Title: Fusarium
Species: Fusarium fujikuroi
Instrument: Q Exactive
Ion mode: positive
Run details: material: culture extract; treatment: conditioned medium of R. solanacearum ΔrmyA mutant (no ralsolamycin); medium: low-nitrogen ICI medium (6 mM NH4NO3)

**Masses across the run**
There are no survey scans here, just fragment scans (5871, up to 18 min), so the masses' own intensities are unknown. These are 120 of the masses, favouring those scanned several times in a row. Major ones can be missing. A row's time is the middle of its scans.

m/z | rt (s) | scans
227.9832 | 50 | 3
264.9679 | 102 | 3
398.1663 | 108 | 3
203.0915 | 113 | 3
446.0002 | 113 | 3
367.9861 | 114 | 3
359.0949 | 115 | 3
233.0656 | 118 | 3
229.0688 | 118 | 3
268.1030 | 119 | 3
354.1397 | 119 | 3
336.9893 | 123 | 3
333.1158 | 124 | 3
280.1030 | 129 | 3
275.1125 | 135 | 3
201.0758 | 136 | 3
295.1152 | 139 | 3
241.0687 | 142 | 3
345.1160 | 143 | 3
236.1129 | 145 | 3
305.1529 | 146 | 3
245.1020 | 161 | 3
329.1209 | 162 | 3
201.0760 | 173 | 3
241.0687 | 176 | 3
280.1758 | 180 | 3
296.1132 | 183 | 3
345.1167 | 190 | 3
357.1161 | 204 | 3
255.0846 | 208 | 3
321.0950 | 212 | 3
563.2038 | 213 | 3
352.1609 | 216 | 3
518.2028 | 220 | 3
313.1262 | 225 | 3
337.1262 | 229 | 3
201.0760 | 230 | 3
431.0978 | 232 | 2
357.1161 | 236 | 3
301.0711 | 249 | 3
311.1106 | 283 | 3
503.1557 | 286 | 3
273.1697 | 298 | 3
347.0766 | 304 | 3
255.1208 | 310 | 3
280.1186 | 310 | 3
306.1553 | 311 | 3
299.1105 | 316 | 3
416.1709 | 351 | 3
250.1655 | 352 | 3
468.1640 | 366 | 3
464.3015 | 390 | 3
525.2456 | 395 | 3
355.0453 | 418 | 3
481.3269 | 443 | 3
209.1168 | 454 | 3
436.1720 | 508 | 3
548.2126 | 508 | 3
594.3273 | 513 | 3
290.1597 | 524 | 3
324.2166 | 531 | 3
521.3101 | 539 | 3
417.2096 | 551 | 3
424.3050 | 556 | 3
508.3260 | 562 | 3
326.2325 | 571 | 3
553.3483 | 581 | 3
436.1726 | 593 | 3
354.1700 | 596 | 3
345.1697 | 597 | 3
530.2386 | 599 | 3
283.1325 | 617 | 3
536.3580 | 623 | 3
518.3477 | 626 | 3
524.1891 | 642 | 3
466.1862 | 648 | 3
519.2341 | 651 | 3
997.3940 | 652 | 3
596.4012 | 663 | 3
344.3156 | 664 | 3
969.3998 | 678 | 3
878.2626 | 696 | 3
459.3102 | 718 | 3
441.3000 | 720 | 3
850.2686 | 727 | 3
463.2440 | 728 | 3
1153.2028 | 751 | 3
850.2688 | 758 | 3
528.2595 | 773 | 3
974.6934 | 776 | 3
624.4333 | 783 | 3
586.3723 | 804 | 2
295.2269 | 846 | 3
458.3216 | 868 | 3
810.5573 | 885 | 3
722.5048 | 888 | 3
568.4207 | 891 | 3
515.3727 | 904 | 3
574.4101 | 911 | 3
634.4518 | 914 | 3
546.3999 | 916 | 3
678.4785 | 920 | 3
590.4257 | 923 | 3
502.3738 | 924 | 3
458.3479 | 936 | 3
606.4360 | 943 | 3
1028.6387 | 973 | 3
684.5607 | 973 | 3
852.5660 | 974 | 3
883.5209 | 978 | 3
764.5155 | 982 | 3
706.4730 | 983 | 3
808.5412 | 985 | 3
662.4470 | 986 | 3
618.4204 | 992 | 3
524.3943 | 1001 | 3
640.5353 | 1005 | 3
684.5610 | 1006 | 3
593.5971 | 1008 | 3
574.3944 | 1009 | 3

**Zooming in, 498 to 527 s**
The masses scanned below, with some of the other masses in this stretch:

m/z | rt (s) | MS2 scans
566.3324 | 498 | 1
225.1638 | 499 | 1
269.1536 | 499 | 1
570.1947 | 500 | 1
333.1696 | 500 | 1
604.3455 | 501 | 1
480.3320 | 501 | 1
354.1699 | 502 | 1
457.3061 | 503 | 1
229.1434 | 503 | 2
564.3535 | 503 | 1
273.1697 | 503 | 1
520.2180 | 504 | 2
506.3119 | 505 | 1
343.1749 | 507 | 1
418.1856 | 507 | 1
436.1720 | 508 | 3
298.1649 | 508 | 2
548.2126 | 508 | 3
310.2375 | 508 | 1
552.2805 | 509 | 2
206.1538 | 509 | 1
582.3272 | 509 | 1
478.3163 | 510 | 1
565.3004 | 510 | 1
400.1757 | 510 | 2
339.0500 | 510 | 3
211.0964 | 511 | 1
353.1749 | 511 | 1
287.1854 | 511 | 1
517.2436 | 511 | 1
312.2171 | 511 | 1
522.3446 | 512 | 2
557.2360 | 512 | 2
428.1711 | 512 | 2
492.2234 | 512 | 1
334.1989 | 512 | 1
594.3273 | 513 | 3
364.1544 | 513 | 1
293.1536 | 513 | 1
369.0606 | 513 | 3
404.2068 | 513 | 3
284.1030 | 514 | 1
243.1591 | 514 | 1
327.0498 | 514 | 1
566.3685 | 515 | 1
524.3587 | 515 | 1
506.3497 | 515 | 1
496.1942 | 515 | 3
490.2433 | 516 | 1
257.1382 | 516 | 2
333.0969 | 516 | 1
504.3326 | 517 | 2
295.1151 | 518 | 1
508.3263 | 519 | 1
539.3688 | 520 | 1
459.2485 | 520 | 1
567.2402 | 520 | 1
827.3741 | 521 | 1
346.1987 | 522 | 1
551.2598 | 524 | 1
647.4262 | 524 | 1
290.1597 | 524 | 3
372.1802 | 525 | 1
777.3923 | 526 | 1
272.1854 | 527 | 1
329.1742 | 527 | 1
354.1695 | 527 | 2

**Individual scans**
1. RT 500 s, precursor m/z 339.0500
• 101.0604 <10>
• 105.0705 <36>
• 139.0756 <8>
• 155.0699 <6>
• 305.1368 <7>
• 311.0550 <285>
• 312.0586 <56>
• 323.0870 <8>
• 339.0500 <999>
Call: Small ions: 105.0705 C8H9+. Formula candidates: C18H11O7+, score 0.84. The first would be C18H10O7 as [M+H]+.

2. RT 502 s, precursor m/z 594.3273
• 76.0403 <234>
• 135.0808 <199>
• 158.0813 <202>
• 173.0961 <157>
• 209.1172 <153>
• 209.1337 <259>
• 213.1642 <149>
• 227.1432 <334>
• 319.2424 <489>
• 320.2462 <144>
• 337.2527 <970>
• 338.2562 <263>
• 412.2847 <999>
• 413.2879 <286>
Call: Small ions: 135.0808 C9H11O+, 76.0403 C2H6NO2+.

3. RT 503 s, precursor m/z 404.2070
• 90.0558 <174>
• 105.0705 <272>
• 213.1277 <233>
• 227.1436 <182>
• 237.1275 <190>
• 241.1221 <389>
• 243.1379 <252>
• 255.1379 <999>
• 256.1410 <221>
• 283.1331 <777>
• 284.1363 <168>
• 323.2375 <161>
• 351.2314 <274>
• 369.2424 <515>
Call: Ion formula C22H30NO6+; adduct and structure open.
Fragment ions:
- 283.1331 = C18H19O3+ (loss of C4H11NO3)
- 255.1379 = C17H19O2+ (loss of C5H11NO4)
- 243.1379 = C16H19O2+ (loss of C6H11NO4)
- 241.1221 = C16H17O2+ (loss of C6H13NO4)
- 237.1275 = C17H17O+ (loss of C5H13NO5)
- 227.1436 = C16H19O+ (loss of C6H11NO5)
- 213.1277 = C15H17O+ (loss of C7H13NO5)
- 105.0705 = C8H9+
- 90.0558 = C3H8NO2+

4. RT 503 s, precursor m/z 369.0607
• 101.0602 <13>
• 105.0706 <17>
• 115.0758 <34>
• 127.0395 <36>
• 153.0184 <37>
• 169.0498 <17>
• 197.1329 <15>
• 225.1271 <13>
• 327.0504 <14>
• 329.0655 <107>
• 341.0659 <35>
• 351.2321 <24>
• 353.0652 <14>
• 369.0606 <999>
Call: Best ion formula, uncertain: C19H13O8+.

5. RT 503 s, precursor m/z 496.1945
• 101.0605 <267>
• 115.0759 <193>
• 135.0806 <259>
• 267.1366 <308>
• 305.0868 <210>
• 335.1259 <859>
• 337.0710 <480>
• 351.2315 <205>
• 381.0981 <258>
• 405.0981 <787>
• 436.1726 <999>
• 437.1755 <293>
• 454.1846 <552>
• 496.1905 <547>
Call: Neutral losses: C2H2O to 454.1846. Small ions: 115.0759 C6H11O2+, 101.0605 C5H9O2+.

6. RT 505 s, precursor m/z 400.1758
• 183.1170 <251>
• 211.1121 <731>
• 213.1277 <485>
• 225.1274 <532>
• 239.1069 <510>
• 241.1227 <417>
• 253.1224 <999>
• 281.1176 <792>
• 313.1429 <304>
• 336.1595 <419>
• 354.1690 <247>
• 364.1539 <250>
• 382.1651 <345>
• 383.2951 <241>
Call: Ion formula C22H26NO6+; adduct and structure open.
Fragment ions:
- 382.1651 = C22H24NO5+ (loss of H2O)
- 336.1595 = C21H22NO3+ (loss of CH2O2 + H2O)
- 281.1176 = C18H17O3+ (loss of C4H9NO3)
- 253.1224 = C17H17O2+ (loss of C5H9NO4)
- 241.1227 = C16H17O2+ (loss of C6H9NO4)
- 239.1069 = C16H15O2+ (loss of C6H11NO4)
- 225.1274 = C16H17O+ (loss of C6H9NO5)
- 213.1277 = C15H17O+ (loss of C7H9NO5)
- 211.1121 = C15H15O+ (loss of C7H11NO5)
- 183.1170 = C14H15+

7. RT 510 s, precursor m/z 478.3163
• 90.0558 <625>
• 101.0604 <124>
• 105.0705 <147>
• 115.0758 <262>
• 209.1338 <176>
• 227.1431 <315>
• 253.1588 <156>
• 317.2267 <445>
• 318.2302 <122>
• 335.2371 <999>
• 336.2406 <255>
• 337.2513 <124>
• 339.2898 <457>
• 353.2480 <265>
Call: Ion C27H44NO6+, likely [M+H]+ of C27H43NO6; structure open. Likely class: Steroids and steroid derivatives.
Fragment ions:
- 353.2480 = C24H33O2+
- 339.2898 = C21H39O3+ (loss of C6H5NO3)
- 335.2371 = C24H31O+
- 317.2267 = C24H29+
- 253.1588 = C18H21O+
- 227.1431 = C16H19O+
- 209.1338 = C16H17+
- 115.0758 = C6H11O2+
- 105.0705 = C8H9+
- 101.0604 = C5H9O2+
- 90.0558 = C3H8NO2+

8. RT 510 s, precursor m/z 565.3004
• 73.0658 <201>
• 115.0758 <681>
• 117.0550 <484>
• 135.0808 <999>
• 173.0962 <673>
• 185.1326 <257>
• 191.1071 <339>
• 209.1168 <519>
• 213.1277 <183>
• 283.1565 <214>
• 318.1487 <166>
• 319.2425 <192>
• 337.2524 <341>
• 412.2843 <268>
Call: Ion C30H45O10+, likely [M+H]+ of C30H44O10; structure open. Likely class: Benzene and substituted derivatives.
Fragment ions:
- 412.2843 = C23H40O6+•
- 337.2524 = C24H33O+
- 319.2425 = C24H31+
- 318.1487 = C18H22O5+•
- 213.1277 = C15H17O+
- 191.1071 = C12H15O2+
- 185.1326 = C14H17+
- 173.0962 = C12H13O+
- 135.0808 = C9H11O+
- 117.0550 = C5H9O3+
- 115.0758 = C6H11O2+
- 73.0658 = C4H9O+

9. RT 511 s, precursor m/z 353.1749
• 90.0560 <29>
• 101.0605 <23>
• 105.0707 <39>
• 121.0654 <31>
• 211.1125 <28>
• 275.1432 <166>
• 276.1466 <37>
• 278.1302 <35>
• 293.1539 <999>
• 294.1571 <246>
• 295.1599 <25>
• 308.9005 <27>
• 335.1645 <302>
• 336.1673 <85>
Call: Level 4: C22H25O4+.
Fragment ions:
- 335.1645 = C22H23O3+ (loss of H2O)
- 293.1539 = C20H21O2+ (loss of C2H4O2)
- 275.1432 = C20H19O+ (loss of C2H6O3)

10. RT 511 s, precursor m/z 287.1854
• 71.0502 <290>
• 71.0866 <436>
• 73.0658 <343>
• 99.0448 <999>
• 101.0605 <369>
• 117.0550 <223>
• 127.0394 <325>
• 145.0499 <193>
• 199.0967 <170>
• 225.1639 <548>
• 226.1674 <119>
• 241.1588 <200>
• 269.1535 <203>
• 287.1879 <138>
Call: Small ions: 127.0394 C6H7O3+, 117.0550 C5H9O3+, 101.0605 C5H9O2+, 99.0448 C5H7O2+, 73.0658 C4H9O+, 71.0866 C5H11+, 71.0502 C4H7O+.

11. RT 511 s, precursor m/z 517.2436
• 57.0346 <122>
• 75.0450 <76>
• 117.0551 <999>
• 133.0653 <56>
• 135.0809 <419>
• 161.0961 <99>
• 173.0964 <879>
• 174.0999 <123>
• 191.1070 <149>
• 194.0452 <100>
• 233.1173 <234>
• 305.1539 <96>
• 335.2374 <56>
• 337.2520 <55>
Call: Small ions: 135.0809 C9H11O+, 117.0551 C5H9O3+, 75.0450 C3H7O2+.

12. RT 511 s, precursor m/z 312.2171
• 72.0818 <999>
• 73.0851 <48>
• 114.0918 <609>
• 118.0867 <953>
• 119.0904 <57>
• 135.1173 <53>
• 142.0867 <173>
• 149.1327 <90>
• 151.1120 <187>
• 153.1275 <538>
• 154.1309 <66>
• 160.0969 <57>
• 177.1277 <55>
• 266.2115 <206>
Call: Ion C17H30NO4+, likely [M+H]+ of C17H29NO4; structure open. Likely class: Carboxylic acids and derivatives.
Structure candidates for C17H29NO4 [M+H]+, most likely first:
- CCCCCC1C(=O)CCC1CC(=O)NC(C(=O)O)C(C)C (in silico), p=19%
- other, p=81%
Fragment ions:
- 266.2115 = C16H28NO2+ (loss of CH2O2)
- 177.1277 = C12H17O+ (loss of C5H13NO3)
- 160.0969 = C7H14NO3+ (loss of C10H16O)
- 153.1275 = C10H17O+ (loss of C7H13NO3)
- 151.1120 = C10H15O+ (loss of C7H15NO3)
- 149.1327 = C11H17+ (loss of C6H13NO4)
- 142.0867 = C7H12NO2+ (loss of C10H18O2)
- 135.1173 = C10H15+ (loss of C7H15NO4)
- 118.0867 = C5H12NO2+ (loss of C12H18O2)
- 114.0918 = C6H12NO+ (loss of C11H18O3)
- 72.0818 = C4H10N+

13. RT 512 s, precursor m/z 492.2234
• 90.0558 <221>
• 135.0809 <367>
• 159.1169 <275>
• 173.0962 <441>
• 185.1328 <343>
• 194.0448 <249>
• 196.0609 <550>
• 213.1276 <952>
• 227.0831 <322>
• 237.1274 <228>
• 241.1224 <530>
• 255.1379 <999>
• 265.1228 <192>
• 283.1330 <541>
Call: Ion C25H34NO9+, likely [M+H]+ of C25H33NO9; structure open.
Fragment ions:
- 283.1330 = C18H19O3+
- 265.1228 = C18H17O2+
- 255.1379 = C17H19O2+
- 241.1224 = C16H17O2+
- 237.1274 = C17H17O+
- 213.1276 = C15H17O+
- 196.0609 = C9H10NO4+
- 194.0448 = C9H8NO4+
- 185.1328 = C14H17+
- 173.0962 = C12H13O+
- 159.1169 = C12H15+
- 135.0809 = C9H11O+
- 90.0558 = C3H8NO2+

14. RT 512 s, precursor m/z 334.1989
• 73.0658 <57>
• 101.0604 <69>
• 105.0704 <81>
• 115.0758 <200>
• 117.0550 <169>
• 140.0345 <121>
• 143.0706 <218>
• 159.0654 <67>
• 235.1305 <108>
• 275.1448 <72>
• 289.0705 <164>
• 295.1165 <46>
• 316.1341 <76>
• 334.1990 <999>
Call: Comes out with scan 12, and together they fit one molecule, C17H29NO4, as [M+H]+ there and [M+Na]+ here. So this ion is probably C17H29NNaO4+.
Fragment ions:
- 334.1990 = precursor
- 235.1305 = C12H20NaO3+ (loss of C5H9NO)
- 159.0654 = C7H11O4+ (loss of C10H18NNa)
- 143.0706 = C7H11O3+ (loss of C10H18NNaO)
- 140.0345 = C6H6NO3+ (loss of C11H23NaO)
- 117.0550 = C5H9O3+
- 115.0758 = C6H11O2+
- 105.0704 = C8H9+
- 101.0604 = C5H9O2+
- 73.0658 = C4H9O+

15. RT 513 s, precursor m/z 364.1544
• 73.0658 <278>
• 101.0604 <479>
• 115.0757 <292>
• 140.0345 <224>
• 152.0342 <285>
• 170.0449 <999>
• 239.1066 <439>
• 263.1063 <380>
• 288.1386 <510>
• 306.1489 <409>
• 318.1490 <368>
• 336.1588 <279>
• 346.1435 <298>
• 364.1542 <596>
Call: Best ion formula, uncertain: C22H22NO4+.
Fragment ions:
- 364.1542 = precursor
- 346.1435 = C22H20NO3+ (loss of H2O)
- 318.1490 = C21H20NO2+ (loss of CH2O2)
- 306.1489 = C20H20NO2+ (loss of C2H2O2)
- 288.1386 = C20H18NO+ (loss of C2H4O3)
- 239.1066 = C16H15O2+ (loss of C6H7NO2)
- 170.0449 = C7H8NO4+ (loss of C15H14)
- 152.0342 = C7H6NO3+
- 140.0345 = C6H6NO3+
- 115.0757 = C6H11O2+
- 101.0604 = C5H9O2+
- 73.0658 = C4H9O+

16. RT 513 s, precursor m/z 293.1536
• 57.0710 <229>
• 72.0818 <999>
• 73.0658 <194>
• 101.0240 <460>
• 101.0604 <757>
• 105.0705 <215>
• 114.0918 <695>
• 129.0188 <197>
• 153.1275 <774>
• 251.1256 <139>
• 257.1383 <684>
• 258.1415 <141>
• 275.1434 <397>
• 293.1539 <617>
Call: Neutral losses: H2O to 275.1434. Small ions: 114.0918 C6H12NO+, 105.0705 C8H9+, 101.0604 C5H9O2+, 101.0240 C4H5O3+, 73.0658 C4H9O+, 72.0818 C4H10N+.

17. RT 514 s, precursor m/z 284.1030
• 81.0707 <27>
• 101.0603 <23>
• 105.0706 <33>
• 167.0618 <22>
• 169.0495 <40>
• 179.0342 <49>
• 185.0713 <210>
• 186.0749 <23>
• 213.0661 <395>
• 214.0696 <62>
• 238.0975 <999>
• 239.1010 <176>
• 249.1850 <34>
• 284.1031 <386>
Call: Ion C15H14N3O3+, likely [M+H]+ of C15H13N3O3; structure open.
Structure candidates for C15H13N3O3 [M+H]+, most likely first:
- 2-(9H-pyrido[3,4-b]indole-3-carbonylamino)propanoic acid, CC(NC(=O)c1cc2c(cn1)[nH]c1ccccc12)C(=O)O, p=28%
- CC(NC(=O)c1nccc2c1[nH]c1ccccc12)C(=O)O (in silico), p=5%
- other, p=67%
Fragment ions:
- 284.1031 = precursor
- 238.0975 = C14H12N3O+ (loss of CH2O2)
- 213.0661 = C12H9N2O2+ (loss of C3H5NO)
- 185.0713 = C11H9N2O+ (loss of C4H5NO2)

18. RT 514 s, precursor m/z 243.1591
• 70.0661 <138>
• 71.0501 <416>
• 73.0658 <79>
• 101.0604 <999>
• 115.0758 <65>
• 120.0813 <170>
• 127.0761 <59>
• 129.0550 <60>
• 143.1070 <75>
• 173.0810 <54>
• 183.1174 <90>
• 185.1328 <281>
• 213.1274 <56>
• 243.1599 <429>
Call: Small ions: 143.1070 C8H15O2+, 129.0550 C6H9O3+, 127.0761 C7H11O2+, 120.0813 C8H10N+, 115.0758 C6H11O2+, 101.0604 C5H9O2+, 73.0658 C4H9O+, 71.0501 C4H7O+, 70.0661 C4H8N+. Commonly read as 120.0813 (phenylalanine immonium), though other structures fit.

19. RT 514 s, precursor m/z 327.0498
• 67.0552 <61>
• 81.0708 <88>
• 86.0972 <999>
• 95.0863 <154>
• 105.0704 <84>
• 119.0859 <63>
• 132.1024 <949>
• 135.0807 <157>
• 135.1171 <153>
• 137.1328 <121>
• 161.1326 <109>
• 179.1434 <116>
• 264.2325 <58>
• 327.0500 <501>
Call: Small ions: 132.1024 C6H14NO2+, 119.0859 C9H11+, 105.0704 C8H9+, 95.0863 C7H11+, 86.0972 C5H12N+, 81.0708 C6H9+, 67.0552 C5H7+. Commonly read as 86.0972 (leucine or isoleucine immonium), though other structures fit.

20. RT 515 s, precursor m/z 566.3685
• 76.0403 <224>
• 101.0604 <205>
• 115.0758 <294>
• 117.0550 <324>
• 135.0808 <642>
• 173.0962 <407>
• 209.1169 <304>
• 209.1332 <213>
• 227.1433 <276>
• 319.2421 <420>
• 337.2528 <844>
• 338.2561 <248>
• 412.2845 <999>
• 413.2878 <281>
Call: Small ions: 135.0808 C9H11O+, 117.0550 C5H9O3+, 115.0758 C6H11O2+, 101.0604 C5H9O2+, 76.0403 C2H6NO2+.

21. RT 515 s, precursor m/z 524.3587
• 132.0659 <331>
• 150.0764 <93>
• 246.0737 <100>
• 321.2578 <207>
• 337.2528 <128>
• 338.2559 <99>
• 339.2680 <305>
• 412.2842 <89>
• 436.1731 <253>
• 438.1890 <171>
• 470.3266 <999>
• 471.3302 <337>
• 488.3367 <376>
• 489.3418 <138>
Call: Ion C29H50NO7+, likely [M+H]+ of C29H49NO7; structure open. Likely class: Steroids and steroid derivatives.
Structure candidates for C29H49NO7 [M+H]+, most likely first:
- CC(CCC(=O)NCC(=O)OCC(O)CO)C1CCC2C3CCC4CC(O)CCC4(C)C3CC(O)C12C (in silico), p=21%
- other, p=79%
Fragment ions:
- 488.3367 = C29H46NO5+ (loss of 2 H2O)
- 470.3266 = C29H44NO4+ (loss of 3 H2O)
- 338.2559 = C16H36NO6+ (loss of C13H14O)
- 246.0737 = C10H14O7+•
- 150.0764 = C5H12NO4+
- 132.0659 = C5H10NO3+

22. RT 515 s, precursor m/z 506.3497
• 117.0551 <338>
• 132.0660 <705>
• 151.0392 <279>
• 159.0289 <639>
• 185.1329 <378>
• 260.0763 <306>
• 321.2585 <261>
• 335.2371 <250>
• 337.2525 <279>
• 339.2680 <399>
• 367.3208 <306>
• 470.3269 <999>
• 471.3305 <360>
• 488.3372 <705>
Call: Best ion formula, uncertain: C29H48NO6+. This scan alone may not settle the call.
Fragment ions:
- 488.3372 = C29H46NO5+ (loss of H2O)
- 470.3269 = C29H44NO4+ (loss of 2 H2O)
- 367.3208 = C23H43O3+ (loss of C6H5NO3)
- 339.2680 = C24H35O+ (loss of C5H13NO5)
- 185.1329 = C14H17+
- 159.0289 = C6H7O5+
- 151.0392 = C8H7O3+
- 132.0660 = C5H10NO3+
- 117.0551 = C5H9O3+

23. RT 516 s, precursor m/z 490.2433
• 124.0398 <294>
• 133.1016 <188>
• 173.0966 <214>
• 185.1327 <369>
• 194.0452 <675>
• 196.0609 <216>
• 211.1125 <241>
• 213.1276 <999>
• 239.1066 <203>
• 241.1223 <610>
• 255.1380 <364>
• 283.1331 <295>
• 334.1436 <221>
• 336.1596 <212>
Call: Ion C26H36NO8+, likely [M+H]+ of C26H35NO8; structure open.
Fragment ions:
- 336.1596 = C18H24O6+•
- 334.1436 = C18H22O6+•
- 283.1331 = C18H19O3+
- 255.1380 = C17H19O2+
- 241.1223 = C16H17O2+
- 239.1066 = C16H15O2+
- 213.1276 = C15H17O+
- 211.1125 = C15H15O+
- 196.0609 = C9H10NO4+
- 194.0452 = C9H8NO4+
- 185.1327 = C14H17+
- 173.0966 = C12H13O+
- 133.1016 = C10H13+
- 124.0398 = C6H6NO2+

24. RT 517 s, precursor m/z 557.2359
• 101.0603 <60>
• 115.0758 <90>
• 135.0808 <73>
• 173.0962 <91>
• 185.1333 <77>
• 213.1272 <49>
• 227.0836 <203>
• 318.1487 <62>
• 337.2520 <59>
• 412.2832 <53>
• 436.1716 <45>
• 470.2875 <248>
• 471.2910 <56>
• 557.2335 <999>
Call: Small ions: 135.0808 C9H11O+, 115.0758 C6H11O2+, 101.0603 C5H9O2+.

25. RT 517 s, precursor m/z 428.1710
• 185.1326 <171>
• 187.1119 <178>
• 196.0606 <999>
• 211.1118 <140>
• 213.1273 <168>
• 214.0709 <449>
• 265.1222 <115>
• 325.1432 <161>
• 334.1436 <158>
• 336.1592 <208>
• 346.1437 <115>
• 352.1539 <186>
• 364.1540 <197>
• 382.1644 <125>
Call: Likely calcium adduct ion: CaC17H30N3O7+.

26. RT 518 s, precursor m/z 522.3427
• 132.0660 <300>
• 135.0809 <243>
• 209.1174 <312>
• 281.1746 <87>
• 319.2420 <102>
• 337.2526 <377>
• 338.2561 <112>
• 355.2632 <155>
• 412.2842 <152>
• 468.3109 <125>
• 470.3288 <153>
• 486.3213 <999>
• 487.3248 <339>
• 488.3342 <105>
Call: Ion C29H48NO7+, likely [M+H]+ of C29H47NO7; structure open.
Fragment ions:
- 486.3213 = C29H44NO5+ (loss of 2 H2O)
- 468.3109 = C29H42NO4+ (loss of 3 H2O)
- 412.2842 = C23H40O6+•
- 355.2632 = C24H35O2+ (loss of C5H13NO5)
- 281.1746 = C16H25O4+
- 209.1174 = C12H17O3+
- 135.0809 = C9H11O+
- 132.0660 = C5H10NO3+

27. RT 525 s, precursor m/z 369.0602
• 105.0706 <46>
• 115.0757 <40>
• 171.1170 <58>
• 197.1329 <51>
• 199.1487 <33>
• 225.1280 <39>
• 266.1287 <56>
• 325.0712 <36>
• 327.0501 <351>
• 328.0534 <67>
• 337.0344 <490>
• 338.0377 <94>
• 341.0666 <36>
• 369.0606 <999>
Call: Ion C19H13O8+, likely [M+H]+ of C19H12O8; structure open.
Fragment ions:
- 369.0606 = precursor
- 341.0666 = C18H13O7+ (loss of CO)
- 327.0501 = C17H11O7+ (loss of C2H2O)
- 325.0712 = C18H13O6+ (loss of CO2)

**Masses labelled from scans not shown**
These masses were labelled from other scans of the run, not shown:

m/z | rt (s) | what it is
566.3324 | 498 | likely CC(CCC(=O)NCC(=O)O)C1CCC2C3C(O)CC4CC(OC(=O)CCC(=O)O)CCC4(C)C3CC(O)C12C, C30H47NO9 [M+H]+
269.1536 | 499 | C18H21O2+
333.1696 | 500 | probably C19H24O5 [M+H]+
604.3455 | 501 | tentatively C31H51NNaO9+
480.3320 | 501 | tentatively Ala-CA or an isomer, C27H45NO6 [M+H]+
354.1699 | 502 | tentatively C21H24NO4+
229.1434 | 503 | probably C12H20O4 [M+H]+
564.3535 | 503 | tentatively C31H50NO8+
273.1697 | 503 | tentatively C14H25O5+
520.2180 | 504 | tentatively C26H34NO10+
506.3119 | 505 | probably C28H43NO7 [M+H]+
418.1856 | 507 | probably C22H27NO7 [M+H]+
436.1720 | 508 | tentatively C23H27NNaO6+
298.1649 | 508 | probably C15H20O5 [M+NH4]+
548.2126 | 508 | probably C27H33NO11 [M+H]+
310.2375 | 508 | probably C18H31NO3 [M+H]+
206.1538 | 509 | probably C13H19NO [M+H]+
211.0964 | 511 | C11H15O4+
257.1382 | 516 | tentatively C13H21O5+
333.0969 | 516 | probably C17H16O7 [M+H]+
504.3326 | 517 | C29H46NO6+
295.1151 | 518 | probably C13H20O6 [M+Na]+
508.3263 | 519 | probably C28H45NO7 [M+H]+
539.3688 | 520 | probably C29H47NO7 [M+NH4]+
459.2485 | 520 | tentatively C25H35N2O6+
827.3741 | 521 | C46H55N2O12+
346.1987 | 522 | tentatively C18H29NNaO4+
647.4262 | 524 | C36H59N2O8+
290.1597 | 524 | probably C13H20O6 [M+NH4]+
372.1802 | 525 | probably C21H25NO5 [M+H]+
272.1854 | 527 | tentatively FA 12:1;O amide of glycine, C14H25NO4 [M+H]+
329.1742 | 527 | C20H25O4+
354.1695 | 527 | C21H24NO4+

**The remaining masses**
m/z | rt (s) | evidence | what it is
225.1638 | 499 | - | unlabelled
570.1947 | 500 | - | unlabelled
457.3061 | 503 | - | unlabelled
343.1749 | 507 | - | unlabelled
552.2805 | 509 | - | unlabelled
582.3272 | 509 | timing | probably [M+NH4]+ of the molecule that gives 565.3004 (C30H44O10)
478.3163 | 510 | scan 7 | probably C27H43NO6 [M+H]+
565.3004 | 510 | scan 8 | probably C30H44O10 [M+H]+
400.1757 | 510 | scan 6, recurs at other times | C22H26NO6+ (perhaps background, or a peak's tail)
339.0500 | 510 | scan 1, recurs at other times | unlabelled (perhaps background, or a peak's tail)
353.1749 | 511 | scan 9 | C22H25O4+
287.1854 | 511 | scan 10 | unlabelled
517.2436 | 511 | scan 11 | unlabelled
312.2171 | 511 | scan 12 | probably C17H29NO4 [M+H]+
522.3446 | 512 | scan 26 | probably C29H47NO7 [M+H]+
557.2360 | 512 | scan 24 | unlabelled
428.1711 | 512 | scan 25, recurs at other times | probably a calcium adduct ion (perhaps background, or a peak's tail)
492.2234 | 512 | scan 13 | probably C25H33NO9 [M+H]+
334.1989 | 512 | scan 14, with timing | probably [M+Na]+ of the molecule that gives 312.2171 (C17H29NO4)
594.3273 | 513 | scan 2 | unlabelled
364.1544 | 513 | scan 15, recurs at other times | tentatively C22H22NO4+ (perhaps background, or a peak's tail)
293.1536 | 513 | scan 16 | unlabelled
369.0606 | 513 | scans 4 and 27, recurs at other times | probably C19H12O8 [M+H]+ (perhaps background, or a peak's tail)
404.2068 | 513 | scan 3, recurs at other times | C22H30NO6+ (perhaps background, or a peak's tail)
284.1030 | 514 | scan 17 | probably C15H13N3O3 [M+H]+
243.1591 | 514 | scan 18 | unlabelled
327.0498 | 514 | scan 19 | unlabelled
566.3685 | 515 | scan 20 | unlabelled
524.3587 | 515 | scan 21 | probably C29H49NO7 [M+H]+
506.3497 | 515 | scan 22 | tentatively C29H48NO6+
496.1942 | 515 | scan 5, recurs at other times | unlabelled (perhaps background, or a peak's tail)
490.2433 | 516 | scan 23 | probably C26H35NO8 [M+H]+
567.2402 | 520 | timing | probably [2M+Na]+ of the molecule that gives 290.1597 (C13H20O6)
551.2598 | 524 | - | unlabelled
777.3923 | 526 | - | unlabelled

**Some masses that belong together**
- At 510 s, 2 masses probably come from one molecule, C30H44O10: 565.3004 [M+H]+ and 582.3272 [M+NH4]+.
- At 511 s, 2 masses probably come from one molecule, C17H29NO4: 312.2171 [M+H]+ and 334.1989 [M+Na]+.
- At 524 s, 2 masses probably come from one molecule, C13H20O6: 290.1597 [M+NH4]+ and 567.2402 [2M+Na]+.